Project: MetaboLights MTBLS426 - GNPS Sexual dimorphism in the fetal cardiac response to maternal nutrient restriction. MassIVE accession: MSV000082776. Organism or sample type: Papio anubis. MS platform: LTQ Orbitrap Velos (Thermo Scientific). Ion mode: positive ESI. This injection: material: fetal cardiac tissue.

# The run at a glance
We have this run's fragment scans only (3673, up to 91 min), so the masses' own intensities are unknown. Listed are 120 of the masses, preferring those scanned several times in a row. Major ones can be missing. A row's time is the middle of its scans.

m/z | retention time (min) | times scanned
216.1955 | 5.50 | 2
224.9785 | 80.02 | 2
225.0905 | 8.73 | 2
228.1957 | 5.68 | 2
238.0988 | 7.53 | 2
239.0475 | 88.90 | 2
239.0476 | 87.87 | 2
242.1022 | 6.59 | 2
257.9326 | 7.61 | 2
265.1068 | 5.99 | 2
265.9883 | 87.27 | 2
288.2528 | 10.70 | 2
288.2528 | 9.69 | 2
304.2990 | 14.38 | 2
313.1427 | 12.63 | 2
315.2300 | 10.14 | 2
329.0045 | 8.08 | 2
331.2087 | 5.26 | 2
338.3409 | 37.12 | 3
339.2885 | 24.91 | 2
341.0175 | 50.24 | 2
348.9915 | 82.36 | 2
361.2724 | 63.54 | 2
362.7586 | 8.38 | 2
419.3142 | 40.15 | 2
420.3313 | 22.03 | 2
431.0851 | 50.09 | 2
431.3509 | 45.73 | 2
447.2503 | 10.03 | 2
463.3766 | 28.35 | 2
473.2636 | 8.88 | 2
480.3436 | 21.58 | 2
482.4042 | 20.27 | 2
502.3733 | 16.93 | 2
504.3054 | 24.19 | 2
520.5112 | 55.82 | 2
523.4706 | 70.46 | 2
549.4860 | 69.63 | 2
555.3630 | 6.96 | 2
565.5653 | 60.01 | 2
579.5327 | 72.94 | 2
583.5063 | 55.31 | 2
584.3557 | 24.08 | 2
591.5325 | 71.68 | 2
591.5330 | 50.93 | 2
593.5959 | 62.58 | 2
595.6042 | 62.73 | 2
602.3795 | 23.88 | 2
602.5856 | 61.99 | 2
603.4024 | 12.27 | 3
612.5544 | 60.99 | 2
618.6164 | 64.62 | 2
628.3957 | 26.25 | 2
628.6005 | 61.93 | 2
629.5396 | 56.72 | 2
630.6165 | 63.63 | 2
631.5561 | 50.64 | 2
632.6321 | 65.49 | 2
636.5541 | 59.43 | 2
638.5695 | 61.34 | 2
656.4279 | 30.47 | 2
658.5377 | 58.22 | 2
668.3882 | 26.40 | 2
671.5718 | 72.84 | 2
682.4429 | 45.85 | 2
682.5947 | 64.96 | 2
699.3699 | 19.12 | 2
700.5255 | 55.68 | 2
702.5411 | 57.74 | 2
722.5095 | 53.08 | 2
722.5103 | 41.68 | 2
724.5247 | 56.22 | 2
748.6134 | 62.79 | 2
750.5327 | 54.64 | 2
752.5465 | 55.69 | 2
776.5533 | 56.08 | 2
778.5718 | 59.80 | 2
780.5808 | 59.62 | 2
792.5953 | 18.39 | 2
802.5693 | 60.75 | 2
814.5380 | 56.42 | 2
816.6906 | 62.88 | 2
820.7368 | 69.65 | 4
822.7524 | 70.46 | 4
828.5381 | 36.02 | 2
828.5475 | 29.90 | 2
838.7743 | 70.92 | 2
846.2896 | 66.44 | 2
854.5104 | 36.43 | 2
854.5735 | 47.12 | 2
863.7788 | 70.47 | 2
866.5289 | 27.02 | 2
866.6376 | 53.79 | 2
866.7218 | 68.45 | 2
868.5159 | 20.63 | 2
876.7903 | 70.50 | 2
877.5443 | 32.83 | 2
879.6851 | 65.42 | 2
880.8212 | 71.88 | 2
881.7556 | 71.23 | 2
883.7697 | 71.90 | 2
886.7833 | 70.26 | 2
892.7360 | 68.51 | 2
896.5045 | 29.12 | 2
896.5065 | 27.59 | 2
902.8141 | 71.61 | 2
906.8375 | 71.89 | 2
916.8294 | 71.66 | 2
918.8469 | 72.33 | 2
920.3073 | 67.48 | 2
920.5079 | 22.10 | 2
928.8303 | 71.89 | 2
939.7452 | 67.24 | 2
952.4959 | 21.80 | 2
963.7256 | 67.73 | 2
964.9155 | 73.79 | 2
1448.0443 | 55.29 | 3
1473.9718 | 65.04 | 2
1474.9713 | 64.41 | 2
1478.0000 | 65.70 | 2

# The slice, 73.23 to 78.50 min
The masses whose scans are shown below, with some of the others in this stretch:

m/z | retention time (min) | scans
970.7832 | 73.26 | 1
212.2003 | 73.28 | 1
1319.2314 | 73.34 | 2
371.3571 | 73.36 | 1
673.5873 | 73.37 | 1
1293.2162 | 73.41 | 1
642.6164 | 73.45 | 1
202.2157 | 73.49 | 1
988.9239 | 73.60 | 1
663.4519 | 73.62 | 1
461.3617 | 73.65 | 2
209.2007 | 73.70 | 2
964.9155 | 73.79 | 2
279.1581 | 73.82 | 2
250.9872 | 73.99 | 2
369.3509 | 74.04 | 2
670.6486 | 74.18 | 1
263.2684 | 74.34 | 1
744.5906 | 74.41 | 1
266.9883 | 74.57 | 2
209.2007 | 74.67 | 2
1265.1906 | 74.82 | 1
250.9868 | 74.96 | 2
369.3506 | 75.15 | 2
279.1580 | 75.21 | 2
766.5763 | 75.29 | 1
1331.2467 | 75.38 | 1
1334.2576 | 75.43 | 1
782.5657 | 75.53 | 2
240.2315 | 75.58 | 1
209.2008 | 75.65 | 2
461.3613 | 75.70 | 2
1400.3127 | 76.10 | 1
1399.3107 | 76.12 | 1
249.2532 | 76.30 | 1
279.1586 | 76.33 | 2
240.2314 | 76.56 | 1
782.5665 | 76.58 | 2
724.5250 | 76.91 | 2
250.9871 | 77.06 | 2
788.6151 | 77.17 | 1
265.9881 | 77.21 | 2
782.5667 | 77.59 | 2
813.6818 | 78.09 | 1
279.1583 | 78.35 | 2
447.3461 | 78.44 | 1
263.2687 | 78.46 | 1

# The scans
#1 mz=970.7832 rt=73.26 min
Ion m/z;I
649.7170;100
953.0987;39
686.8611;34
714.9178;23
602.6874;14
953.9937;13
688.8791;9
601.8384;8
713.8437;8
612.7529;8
Best ion formula, uncertain: C63H104NO6+.

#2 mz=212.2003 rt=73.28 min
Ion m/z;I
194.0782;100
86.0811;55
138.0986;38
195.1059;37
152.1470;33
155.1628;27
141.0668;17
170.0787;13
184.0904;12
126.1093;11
Best ion formula, uncertain: C13H26NO+. Much of the strong signal is not assigned to this ion.

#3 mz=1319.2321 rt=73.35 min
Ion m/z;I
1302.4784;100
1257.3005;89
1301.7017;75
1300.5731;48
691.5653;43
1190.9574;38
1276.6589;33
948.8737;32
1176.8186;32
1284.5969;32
Composition C90H160NO4+; not identified further. Another ion of the same compound would help confirm this.

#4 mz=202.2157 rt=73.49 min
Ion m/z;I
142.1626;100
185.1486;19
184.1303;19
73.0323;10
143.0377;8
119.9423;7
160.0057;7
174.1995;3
Best ion formula, uncertain: C12H28NO+. Much of the strong signal is not assigned to this ion.

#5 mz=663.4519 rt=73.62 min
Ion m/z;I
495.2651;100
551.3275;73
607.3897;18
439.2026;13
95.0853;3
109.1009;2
[M+H]+ of C42H63O4P, probably Tris(2,4-di-tert-butylphenyl)phosphate, CC(C)(C)c1ccc(OP(=O)(Oc2ccc(C(C)(C)C)cc2C(C)(C)C)Oc2ccc(C(C)(C)C)cc2C(C)(C)C)c(C(C)(C)C)c1.
Candidates for C42H63O4P [M+H]+, with the chance of each: Tris(2,4-di-tert-butylphenyl)phosphate, CC(C)(C)c1ccc(OP(=O)(Oc2ccc(C(C)(C)C)cc2C(C)(C)C)Oc2ccc(C(C)(C)C)cc2C(C)(C)C)c(C(C)(C)C)c1: 0.80 | tris(3,5-ditert-butylphenyl) phosphate, CC(C)(C)c1cc(OP(=O)(Oc2cc(C(C)(C)C)cc(C(C)(C)C)c2)Oc2cc(C(C)(C)C)cc(C(C)(C)C)c2)cc(C(C)(C)C)c1: 0.04 | something else: 0.16
Assigned peaks: m/z 439.2026 C26H32O4P+ | m/z 495.2651 C30H40O4P+ | m/z 551.3275 C34H48O4P+ | m/z 607.3897 C38H56O4P+ (loss of C4H8)

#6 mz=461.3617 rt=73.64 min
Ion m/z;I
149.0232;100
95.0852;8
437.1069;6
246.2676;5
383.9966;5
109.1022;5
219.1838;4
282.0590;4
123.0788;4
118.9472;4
Best ion formula, uncertain: C29H49O4+.
Candidates for C29H48O4 [M+H]+, with the chance of each: 1-O-decyl 2-O-undecyl benzene-1,2-dicarboxylate, CCCCCCCCCCCOC(=O)c1ccccc1C(=O)OCCCCCCCCCC: 0.17 | 1-O-decyl 2-O-(9-methyldecyl) benzene-1,2-dicarboxylate, CCCCCCCCCCOC(=O)c1ccccc1C(=O)OCCCCCCCCC(C)C: 0.06 | 1-O-hexadecyl 2-O-(3-methylbutyl) benzene-1,2-dicarboxylate, CCCCCCCCCCCCCCCCOC(=O)c1ccccc1C(=O)OCCC(C)C: 0.04 | 2-O-(8-methylnonyl) 1-O-undecyl benzene-1,2-dicarboxylate, CCCCCCCCCCCOC(=O)c1ccccc1C(=O)OCCCCCCCC(C)C: 0.04 | CCCCCCCCCCCCCCOC(=O)c1ccccc1C(=O)OC(C)CCC(C)C: 0.04 | something else: 0.65
Assigned peaks: m/z 95.0852 C7H11+ | m/z 149.0232 C8H5O3+

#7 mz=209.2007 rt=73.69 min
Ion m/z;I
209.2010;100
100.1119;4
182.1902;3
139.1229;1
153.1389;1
Likely formula C13H24N2 ([M+H]+, ion C13H25N2+).
Assigned peaks: m/z 100.1119 C6H14N+ | m/z 139.1229 C8H15N2+ (loss of C5H10) | m/z 153.1389 C9H17N2+ (loss of C4H8) | m/z 182.1902 C12H24N+ (loss of HCN) | m/z 209.2010 precursor

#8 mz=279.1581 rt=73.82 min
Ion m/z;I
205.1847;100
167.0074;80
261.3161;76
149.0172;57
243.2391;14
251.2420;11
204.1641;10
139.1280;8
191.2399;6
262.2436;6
Composition C16H23O4+; not identified further. A better scan would help confirm this. Much of the strong signal is not assigned to this ion.

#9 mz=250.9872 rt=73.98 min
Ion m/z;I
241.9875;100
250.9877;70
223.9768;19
Reads as inorganic or metal-containing ion.

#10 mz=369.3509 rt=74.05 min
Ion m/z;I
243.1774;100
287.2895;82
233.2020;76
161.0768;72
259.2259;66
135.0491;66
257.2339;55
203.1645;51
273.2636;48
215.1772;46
Composition C27H45+; not identified further. A better scan would help confirm this. Much of the strong signal is not assigned to this ion.

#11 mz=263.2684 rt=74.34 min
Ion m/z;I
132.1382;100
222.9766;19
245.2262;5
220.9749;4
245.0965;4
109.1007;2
Best ion formula, uncertain: C14H35N2O2+.
Assigned peaks: m/z 132.1382 C7H18NO+

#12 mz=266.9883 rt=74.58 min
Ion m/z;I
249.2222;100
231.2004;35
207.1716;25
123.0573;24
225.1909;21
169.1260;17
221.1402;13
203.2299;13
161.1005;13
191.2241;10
Reads as inorganic or metal-containing ion. A better scan would help confirm this.

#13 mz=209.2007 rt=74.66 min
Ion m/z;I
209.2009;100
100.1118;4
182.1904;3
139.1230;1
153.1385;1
Likely formula C13H24N2 ([M+H]+, ion C13H25N2+).
Assigned peaks: m/z 100.1118 C6H14N+ | m/z 139.1230 C8H15N2+ (loss of C5H10) | m/z 153.1385 C9H17N2+ (loss of C4H8) | m/z 182.1904 C12H24N+ (loss of HCN) | m/z 209.2009 precursor

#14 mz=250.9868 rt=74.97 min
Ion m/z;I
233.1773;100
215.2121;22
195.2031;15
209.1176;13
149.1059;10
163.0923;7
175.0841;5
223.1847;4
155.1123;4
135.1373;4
Reads as inorganic or metal-containing ion. A better scan would help confirm this.

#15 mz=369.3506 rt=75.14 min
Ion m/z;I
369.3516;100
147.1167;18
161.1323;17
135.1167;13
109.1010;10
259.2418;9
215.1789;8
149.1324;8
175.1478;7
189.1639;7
Composition C27H45+; not identified further.
Assigned peaks: m/z 109.1010 C8H13+ | m/z 135.1167 C10H15+ | m/z 147.1167 C11H15+ | m/z 149.1324 C11H17+ | m/z 161.1323 C12H17+ | m/z 175.1478 C13H19+ | m/z 189.1639 C14H21+ | m/z 215.1789 C16H23+ | m/z 259.2418 C19H31+ | m/z 369.3516 precursor

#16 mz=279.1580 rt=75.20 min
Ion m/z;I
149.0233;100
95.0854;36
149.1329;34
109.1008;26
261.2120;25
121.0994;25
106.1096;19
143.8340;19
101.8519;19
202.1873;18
Likely formula C16H22O4 ([M+H]+, ion C16H23O4+). Class: Benzene and substituted derivatives.
Candidates for C16H22O4 [M+H]+, with the chance of each: Dibutyl phthalate, CCCCOC(=O)c1ccccc1C(=O)OCCCC: 0.18 | Octyl hydrogen phthalate, CCCCCCCCOC(=O)c1ccccc1C(=O)O: 0.03 | Diisobutyl phthalate, CC(C)COC(=O)c1ccccc1C(=O)OCC(C)C: 0.03 | something else: 0.76
Assigned peaks: m/z 95.0854 C7H11+ | m/z 109.1008 C8H13+ | m/z 149.0233 C8H5O3+ | m/z 149.1329 C11H17+

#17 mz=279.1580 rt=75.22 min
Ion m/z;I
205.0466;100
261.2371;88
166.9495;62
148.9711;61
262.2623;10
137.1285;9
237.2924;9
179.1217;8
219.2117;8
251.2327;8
Composition C16H23O4+; not identified further. A better scan would help confirm this. Much of the strong signal is not assigned to this ion.

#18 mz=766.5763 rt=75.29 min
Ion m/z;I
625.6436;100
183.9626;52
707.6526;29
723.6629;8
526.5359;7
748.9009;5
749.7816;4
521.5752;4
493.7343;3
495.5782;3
Best ion formula, uncertain: C44H81NO7P+. A better scan would help confirm this. Much of the strong signal is not assigned to this ion.

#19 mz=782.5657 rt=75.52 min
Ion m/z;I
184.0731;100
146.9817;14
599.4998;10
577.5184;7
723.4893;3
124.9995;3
Composition C42H82NNaO8P+; not identified further.
Assigned peaks: m/z 146.9817 C2H5NaO4P+

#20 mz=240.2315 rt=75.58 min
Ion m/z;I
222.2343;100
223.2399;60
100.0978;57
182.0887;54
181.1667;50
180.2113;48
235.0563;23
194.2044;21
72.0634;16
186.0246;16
Best ion formula, uncertain: C15H30NO+. Much of the strong signal is not assigned to this ion.

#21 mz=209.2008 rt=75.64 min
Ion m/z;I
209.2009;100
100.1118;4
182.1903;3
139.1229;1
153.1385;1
Likely formula C13H24N2 ([M+H]+, ion C13H25N2+).
Assigned peaks: m/z 100.1118 C6H14N+ | m/z 139.1229 C8H15N2+ (loss of C5H10) | m/z 153.1385 C9H17N2+ (loss of C4H8) | m/z 182.1903 C12H24N+ (loss of HCN) | m/z 209.2009 precursor

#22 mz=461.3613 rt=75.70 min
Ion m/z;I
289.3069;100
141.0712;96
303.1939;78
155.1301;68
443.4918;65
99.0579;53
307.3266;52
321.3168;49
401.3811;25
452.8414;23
Best ion formula, uncertain: C29H49O4+. Much of the strong signal is not assigned to this ion.

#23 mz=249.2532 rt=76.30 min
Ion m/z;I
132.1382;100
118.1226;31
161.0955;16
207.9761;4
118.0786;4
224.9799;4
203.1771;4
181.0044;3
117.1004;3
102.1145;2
Fragments with one fitting formula: 132.1382 C7H18NO+, 118.1226 C6H16NO+.

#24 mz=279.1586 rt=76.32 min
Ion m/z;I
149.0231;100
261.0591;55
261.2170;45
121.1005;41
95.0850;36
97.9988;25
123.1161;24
Likely formula C16H22O4 ([M+H]+, ion C16H23O4+). Class: Benzene and substituted derivatives.
Candidates for C16H22O4 [M+H]+, with the chance of each: Dibutyl phthalate, CCCCOC(=O)c1ccccc1C(=O)OCCCC: 0.30 | Diisobutyl phthalate, CC(C)COC(=O)c1ccccc1C(=O)OCC(C)C: 0.04 | Octyl hydrogen phthalate, CCCCCCCCOC(=O)c1ccccc1C(=O)O: 0.03 | something else: 0.63
Assigned peaks: m/z 95.0850 C7H11+ | m/z 97.9988 C4H2O3+• | m/z 121.1005 C9H13+ | m/z 123.1161 C9H15+ | m/z 149.0231 C8H5O3+

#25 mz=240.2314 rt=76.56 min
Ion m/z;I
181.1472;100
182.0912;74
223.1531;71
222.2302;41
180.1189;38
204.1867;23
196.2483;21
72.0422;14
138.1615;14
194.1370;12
Unassigned.

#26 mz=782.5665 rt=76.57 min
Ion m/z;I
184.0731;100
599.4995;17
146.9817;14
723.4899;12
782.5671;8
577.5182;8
Composition C42H82NNaO8P+; not identified further.
Assigned peaks: m/z 146.9817 C2H5NaO4P+ | m/z 723.4899 C39H73NaO8P+ (loss of C3H9N) | m/z 782.5671 precursor

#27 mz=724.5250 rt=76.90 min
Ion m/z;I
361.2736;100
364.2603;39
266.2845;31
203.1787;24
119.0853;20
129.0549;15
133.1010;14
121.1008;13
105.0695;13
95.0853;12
Composition C41H75NO7P+; not identified further.
Assigned peaks: m/z 95.0853 C7H11+ | m/z 105.0695 C8H9+ | m/z 119.0853 C9H11+ | m/z 121.1008 C9H13+ | m/z 129.0549 C6H9O3+ | m/z 133.1010 C10H13+ | m/z 203.1787 C15H23+ | m/z 266.2845 C18H36N+ | m/z 361.2736 C23H37O3+ | m/z 364.2603 C18H39NO4P+

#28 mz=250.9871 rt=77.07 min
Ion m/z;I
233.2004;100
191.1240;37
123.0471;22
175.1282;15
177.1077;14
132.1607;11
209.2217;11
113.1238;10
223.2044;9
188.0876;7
Reads as inorganic or metal-containing ion. A better scan would help confirm this.

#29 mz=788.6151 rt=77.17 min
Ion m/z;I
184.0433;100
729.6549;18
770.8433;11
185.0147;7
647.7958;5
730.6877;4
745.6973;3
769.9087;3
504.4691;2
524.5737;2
Best ion formula, uncertain: C44H87NO8P+.

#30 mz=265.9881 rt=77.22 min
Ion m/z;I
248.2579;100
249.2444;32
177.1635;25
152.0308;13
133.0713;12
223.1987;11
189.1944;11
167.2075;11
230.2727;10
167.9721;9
Reads as inorganic or metal-containing ion. A better scan would help confirm this.

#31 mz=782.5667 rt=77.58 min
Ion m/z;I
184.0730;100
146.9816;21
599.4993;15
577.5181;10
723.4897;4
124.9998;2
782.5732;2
Composition C42H82NNaO8P+; not identified further.
Assigned peaks: m/z 146.9816 C2H5NaO4P+ | m/z 599.4993 C37H68NaO4+ | m/z 723.4897 C39H73NaO8P+ (loss of C3H9N) | m/z 782.5732 precursor

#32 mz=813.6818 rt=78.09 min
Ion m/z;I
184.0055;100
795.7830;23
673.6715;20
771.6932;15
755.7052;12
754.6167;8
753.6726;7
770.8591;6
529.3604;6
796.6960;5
Best ion formula, uncertain: C47H94N2O6P+.

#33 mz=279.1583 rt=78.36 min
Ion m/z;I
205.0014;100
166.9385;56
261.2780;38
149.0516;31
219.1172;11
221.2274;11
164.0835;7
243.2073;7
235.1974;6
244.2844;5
Composition C16H23O4+; not identified further. A better scan would help confirm this. Much of the strong signal is not assigned to this ion.

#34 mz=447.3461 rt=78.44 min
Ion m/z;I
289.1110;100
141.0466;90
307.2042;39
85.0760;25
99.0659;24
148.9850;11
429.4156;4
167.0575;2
Fragments with one fitting formula: 99.0659 C3H7N4+, 85.0760 C4H9N2+.

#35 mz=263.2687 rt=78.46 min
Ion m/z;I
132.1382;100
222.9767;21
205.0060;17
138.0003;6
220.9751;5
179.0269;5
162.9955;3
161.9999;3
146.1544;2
Best ion formula, uncertain: C14H35N2O2+.
Assigned peaks: m/z 132.1382 C7H18NO+

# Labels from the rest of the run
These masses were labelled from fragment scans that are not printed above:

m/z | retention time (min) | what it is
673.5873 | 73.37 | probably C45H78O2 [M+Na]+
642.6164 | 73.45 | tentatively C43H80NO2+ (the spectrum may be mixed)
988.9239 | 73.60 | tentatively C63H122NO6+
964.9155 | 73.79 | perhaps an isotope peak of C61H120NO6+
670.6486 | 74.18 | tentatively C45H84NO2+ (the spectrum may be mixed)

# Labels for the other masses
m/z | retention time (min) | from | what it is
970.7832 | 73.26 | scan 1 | tentatively C63H104NO6+
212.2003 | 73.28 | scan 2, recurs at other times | tentatively C13H26NO+ (the spectrum may be mixed) (perhaps background, or a peak's tail)
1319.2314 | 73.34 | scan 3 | probably C90H160NO4+
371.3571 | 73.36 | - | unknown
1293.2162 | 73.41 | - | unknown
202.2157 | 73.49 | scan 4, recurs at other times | tentatively C12H28NO+ (the spectrum may be mixed) (perhaps background, or a peak's tail)
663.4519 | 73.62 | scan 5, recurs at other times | likely Tris(2,4-di-tert-butylphenyl)phosphate, C42H63O4P [M+H]+, usually a lab contaminant (perhaps background, or a peak's tail)
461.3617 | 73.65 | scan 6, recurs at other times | tentatively C29H49O4+ (perhaps background, or a peak's tail)
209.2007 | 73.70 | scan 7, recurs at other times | probably C13H24N2 [M+H]+ (perhaps background, or a peak's tail)
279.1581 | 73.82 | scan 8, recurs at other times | probably C16H23O4+ (the spectrum may be mixed) (perhaps background, or a peak's tail)
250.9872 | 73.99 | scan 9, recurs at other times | probably an inorganic or metal-containing ion (perhaps background, or a peak's tail)
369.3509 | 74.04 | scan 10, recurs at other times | probably C27H45+ (the spectrum may be mixed) (perhaps background, or a peak's tail)
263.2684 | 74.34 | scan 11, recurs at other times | tentatively C14H35N2O2+ (perhaps background, or a peak's tail)
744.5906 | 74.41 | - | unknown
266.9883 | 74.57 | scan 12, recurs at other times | probably an inorganic or metal-containing ion (perhaps background, or a peak's tail)
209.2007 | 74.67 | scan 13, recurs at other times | probably C13H24N2 [M+H]+ (perhaps background, or a peak's tail)
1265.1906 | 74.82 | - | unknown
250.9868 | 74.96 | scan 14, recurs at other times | probably an inorganic or metal-containing ion (perhaps background, or a peak's tail)
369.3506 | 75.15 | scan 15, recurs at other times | C27H45+ (perhaps background, or a peak's tail)
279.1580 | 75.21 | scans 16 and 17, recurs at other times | probably C16H22O4 [M+H]+ (perhaps background, or a peak's tail)
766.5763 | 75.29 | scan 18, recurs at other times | tentatively C44H81NO7P+ (the spectrum may be mixed) (perhaps background, or a peak's tail)
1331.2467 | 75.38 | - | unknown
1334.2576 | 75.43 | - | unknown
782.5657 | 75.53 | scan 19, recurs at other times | C42H82NNaO8P+ (perhaps background, or a peak's tail)
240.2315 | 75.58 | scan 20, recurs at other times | tentatively C15H30NO+ (the spectrum may be mixed) (perhaps background, or a peak's tail)
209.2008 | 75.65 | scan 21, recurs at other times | probably C13H24N2 [M+H]+ (perhaps background, or a peak's tail)
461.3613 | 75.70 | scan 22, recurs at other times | tentatively C29H49O4+ (the spectrum may be mixed) (perhaps background, or a peak's tail)
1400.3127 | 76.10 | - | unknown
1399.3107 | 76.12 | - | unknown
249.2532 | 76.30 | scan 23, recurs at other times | unknown (perhaps background, or a peak's tail)
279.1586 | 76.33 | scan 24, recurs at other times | probably C16H22O4 [M+H]+ (perhaps background, or a peak's tail)
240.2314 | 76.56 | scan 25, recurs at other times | unknown (perhaps background, or a peak's tail)
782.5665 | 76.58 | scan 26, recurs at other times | C42H82NNaO8P+ (perhaps background, or a peak's tail)
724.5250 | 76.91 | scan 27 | C41H75NO7P+
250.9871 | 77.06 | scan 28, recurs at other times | probably an inorganic or metal-containing ion (perhaps background, or a peak's tail)
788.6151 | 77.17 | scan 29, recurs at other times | tentatively C44H87NO8P+ (perhaps background, or a peak's tail)
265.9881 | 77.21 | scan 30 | probably an inorganic or metal-containing ion
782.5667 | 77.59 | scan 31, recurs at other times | C42H82NNaO8P+ (perhaps background, or a peak's tail)
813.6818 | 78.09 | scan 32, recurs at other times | tentatively C47H94N2O6P+ (perhaps background, or a peak's tail)
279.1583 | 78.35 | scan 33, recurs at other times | probably C16H23O4+ (the spectrum may be mixed) (perhaps background, or a peak's tail)
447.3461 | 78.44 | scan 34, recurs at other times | unknown (perhaps background, or a peak's tail)
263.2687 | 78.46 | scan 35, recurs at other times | tentatively C14H35N2O2+ (perhaps background, or a peak's tail)